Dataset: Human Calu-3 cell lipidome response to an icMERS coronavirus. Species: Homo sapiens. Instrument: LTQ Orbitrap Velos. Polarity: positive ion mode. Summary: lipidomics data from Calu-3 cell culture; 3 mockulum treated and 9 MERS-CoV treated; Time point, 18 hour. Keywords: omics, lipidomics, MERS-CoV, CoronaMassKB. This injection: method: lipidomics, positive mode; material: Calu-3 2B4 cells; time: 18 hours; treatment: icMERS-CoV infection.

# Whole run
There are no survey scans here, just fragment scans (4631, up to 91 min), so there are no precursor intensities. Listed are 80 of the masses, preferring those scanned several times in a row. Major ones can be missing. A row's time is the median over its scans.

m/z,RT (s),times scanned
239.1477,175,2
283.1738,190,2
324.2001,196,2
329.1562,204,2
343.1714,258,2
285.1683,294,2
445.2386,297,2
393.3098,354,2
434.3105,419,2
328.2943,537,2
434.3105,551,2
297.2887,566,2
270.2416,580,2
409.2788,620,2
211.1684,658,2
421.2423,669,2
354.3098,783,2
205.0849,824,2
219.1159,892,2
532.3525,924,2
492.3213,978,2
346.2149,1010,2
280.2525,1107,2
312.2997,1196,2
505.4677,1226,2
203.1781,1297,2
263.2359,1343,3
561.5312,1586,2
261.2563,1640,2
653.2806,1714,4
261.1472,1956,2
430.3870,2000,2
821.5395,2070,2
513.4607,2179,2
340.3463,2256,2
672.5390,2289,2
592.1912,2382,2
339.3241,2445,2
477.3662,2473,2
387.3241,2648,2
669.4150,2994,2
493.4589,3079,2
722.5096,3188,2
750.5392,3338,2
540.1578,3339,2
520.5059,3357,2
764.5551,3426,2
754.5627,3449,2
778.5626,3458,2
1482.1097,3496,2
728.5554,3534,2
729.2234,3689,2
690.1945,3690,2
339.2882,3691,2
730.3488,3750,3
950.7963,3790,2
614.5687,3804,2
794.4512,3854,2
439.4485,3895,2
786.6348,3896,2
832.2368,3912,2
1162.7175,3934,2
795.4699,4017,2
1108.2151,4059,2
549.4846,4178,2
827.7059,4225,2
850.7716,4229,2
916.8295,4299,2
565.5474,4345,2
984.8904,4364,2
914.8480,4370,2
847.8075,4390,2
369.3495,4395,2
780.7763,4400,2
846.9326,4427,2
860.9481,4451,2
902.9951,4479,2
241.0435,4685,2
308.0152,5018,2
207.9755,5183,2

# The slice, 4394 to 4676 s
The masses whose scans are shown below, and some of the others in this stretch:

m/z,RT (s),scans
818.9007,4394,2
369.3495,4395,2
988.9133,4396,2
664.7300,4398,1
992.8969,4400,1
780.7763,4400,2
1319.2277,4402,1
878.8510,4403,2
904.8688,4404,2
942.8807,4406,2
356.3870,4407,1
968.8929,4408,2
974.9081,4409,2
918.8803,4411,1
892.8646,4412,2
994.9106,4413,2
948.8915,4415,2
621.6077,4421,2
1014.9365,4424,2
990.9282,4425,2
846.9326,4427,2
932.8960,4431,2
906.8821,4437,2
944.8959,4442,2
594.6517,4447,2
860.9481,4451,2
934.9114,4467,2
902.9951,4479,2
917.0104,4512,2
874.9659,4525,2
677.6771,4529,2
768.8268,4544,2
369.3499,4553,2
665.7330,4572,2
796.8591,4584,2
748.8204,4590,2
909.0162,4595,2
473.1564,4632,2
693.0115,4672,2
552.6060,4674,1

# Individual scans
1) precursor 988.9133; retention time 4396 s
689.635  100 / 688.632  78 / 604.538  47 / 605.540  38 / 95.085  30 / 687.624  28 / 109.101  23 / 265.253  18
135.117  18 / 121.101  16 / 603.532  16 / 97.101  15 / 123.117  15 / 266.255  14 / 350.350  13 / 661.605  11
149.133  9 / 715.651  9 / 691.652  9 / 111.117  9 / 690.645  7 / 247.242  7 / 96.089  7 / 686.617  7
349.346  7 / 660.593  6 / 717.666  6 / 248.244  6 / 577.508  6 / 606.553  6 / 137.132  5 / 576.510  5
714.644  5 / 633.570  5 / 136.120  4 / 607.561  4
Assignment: Best ion formula, uncertain: C63H120NO6+. The selected precursor is its M+2 isotope peak.

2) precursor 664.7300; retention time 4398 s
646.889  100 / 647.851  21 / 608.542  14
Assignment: Reads as inorganic or metal-containing ion. (p = 0.80)

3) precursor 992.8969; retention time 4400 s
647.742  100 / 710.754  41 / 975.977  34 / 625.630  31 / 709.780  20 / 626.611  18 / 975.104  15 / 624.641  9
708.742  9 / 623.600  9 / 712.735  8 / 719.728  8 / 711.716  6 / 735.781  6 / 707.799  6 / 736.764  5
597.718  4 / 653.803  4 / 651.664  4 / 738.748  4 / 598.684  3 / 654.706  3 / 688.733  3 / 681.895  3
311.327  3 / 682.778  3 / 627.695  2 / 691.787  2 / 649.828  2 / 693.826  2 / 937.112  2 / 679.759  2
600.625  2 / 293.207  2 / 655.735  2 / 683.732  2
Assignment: Best ion formula, uncertain: C65H118NO5+. (p = 0.55).
Peak assignments: 625.630: C44H81O+; 647.742: C46H95+; 651.664: C43H87O3+; 710.754: C50H96N+; 719.728: C48H95O3+

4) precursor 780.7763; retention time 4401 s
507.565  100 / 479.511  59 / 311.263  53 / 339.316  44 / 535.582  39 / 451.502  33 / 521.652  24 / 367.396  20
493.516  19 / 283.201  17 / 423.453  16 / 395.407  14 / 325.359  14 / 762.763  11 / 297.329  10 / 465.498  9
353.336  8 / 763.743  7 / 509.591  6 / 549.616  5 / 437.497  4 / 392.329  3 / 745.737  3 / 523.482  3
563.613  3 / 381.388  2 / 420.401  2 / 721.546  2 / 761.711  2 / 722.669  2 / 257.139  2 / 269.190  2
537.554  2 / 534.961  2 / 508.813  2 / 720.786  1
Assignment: Best ion formula, uncertain: C50H102NO4+.

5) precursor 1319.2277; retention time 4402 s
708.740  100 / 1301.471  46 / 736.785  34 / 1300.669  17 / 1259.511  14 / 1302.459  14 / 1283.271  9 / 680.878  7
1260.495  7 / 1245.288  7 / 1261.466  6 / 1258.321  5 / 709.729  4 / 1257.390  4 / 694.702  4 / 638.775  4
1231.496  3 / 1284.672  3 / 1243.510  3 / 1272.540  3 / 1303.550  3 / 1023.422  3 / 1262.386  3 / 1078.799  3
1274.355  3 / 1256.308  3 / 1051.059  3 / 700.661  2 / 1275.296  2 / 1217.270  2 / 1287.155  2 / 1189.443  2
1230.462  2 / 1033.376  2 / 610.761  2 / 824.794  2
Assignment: Best ion formula, uncertain: C90H160NO4+. This ion alone may not settle the call. Much of the strong signal is not assigned to this ion.

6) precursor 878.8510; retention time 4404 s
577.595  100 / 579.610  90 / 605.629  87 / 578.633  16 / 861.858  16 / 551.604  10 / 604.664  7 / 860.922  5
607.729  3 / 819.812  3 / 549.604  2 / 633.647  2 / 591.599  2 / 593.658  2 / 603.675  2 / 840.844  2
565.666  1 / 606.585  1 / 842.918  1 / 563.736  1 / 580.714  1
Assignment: Best ion formula, uncertain: C56H112NO5+. A better scan would help confirm this.

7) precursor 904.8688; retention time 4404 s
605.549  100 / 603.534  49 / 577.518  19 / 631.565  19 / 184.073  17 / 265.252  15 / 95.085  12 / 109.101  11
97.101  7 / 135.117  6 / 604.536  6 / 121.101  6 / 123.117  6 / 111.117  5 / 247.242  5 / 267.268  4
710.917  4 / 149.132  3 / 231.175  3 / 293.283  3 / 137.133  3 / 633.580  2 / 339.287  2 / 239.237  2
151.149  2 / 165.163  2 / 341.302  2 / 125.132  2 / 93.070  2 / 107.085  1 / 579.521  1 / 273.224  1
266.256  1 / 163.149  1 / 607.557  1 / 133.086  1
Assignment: Best ion formula, uncertain: C58H114NO5+. A better scan would help confirm this. (p = 0.71).
Peak assignments: 95.085: C7H11+; 97.101: C7H13+; 109.101: C8H13+; 111.117: C8H15+; 121.101: C9H13+; 123.117: C9H15+; 135.117: C10H15+; 247.242: C18H31+; 265.252: C18H33O+; 577.518: C37H69O4+; 605.549: C39H73O4+

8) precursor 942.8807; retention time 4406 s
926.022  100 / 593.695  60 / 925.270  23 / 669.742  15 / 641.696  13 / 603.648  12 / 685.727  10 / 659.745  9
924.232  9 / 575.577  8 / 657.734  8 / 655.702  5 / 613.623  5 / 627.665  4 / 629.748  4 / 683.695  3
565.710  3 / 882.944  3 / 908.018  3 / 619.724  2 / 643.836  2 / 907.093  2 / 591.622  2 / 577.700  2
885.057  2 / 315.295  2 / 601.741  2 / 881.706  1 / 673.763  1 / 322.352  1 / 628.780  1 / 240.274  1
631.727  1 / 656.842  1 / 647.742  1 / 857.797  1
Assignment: Best ion formula, uncertain: C61H116NO5+. A better scan would help confirm this.

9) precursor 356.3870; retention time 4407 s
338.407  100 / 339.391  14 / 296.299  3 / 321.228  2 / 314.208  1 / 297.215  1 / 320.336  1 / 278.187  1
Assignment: Best ion formula, uncertain: C23H50NO+. A better scan would help confirm this. Much of the strong signal is not assigned to this ion.

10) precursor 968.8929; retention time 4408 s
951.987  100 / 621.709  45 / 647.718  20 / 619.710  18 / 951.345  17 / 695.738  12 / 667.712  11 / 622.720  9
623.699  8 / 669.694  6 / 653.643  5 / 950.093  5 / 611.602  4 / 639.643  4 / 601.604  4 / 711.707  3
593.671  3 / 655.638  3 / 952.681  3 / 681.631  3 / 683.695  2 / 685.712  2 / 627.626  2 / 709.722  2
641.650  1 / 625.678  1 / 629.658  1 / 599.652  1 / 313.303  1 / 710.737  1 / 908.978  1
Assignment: Best ion formula, uncertain: C63H118NO5+. A better scan would help confirm this.

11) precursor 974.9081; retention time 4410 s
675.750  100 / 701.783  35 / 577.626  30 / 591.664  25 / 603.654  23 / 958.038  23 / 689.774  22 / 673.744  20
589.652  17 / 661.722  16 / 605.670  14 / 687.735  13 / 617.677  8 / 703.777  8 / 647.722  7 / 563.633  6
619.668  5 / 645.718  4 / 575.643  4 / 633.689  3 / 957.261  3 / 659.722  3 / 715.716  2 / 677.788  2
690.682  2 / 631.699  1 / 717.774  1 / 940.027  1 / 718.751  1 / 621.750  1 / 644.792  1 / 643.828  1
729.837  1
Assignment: Ion formula C62H120NO6+; adduct and structure open. A better scan would help confirm this.

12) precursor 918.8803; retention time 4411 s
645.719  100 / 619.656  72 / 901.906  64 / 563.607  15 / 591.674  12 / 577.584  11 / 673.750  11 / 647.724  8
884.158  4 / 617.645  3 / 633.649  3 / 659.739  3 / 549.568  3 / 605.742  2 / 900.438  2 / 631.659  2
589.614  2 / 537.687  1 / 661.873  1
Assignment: Best ion formula, uncertain: C59H116NO5+. A better scan would help confirm this.

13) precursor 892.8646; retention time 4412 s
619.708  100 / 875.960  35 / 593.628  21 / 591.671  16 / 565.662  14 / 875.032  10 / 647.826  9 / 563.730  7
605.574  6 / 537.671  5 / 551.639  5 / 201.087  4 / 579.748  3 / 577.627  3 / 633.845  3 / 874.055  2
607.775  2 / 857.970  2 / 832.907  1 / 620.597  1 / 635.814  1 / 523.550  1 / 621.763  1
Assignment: Best ion formula, uncertain: C57H114NO5+.

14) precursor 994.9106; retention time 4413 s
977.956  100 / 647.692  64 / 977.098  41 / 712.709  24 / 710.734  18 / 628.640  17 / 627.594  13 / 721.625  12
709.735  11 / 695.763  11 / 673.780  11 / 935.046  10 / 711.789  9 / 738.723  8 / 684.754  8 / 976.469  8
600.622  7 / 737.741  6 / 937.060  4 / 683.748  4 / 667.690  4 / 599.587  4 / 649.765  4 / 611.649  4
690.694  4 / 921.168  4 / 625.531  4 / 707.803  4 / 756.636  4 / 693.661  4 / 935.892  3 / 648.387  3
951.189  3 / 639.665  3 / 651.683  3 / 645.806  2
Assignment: Best ion formula, uncertain: C65H120NO5+. This ion alone may not settle the call.

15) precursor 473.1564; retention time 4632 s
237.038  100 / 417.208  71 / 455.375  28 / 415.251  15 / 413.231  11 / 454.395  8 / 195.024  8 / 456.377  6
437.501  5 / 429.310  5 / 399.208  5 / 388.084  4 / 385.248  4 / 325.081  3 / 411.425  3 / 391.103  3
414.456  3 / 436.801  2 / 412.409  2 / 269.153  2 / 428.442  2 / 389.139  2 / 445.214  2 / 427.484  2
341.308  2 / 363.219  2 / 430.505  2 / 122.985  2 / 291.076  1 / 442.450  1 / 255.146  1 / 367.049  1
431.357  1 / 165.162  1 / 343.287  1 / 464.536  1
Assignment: Best ion formula, uncertain: C23H26ClN4O5+.

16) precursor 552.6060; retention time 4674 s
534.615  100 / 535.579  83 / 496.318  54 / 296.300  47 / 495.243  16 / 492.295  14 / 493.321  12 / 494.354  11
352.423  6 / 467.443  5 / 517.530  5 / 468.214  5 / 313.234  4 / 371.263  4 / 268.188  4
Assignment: Best ion formula, uncertain: C37H78NO+.

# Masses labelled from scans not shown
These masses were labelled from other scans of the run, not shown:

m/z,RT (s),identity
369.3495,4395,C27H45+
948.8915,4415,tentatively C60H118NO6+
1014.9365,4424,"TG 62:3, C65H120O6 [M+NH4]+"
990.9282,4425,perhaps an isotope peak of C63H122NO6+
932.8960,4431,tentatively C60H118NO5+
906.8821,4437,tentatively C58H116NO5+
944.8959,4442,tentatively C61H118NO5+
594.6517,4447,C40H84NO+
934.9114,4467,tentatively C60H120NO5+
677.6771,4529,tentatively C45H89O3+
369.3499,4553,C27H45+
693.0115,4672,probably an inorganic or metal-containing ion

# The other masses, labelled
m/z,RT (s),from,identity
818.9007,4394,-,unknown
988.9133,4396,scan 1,perhaps an isotope peak of C63H120NO6+
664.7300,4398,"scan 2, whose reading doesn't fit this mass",unknown
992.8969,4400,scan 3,tentatively C65H118NO5+
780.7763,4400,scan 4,tentatively C50H102NO4+
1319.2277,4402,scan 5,tentatively C90H160NO4+ (the spectrum may be mixed)
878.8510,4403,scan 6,tentatively C56H112NO5+
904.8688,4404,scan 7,tentatively C58H114NO5+
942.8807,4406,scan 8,tentatively C61H116NO5+
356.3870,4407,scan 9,tentatively C23H50NO+ (the spectrum may be mixed)
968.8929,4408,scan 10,tentatively C63H118NO5+
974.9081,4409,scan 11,probably C62H120NO6+
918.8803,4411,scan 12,tentatively C59H116NO5+
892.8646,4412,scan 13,tentatively C57H114NO5+
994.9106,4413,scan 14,tentatively C65H120NO5+
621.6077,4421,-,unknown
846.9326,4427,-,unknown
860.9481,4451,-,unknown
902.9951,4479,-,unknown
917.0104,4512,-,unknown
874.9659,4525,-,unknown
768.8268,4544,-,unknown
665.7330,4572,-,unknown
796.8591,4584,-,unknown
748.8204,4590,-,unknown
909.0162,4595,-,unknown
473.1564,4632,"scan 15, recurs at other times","tentatively C23H26ClN4O5+ (perhaps background, or a peak's tail)"
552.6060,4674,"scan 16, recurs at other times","tentatively C37H78NO+ (perhaps background, or a peak's tail)"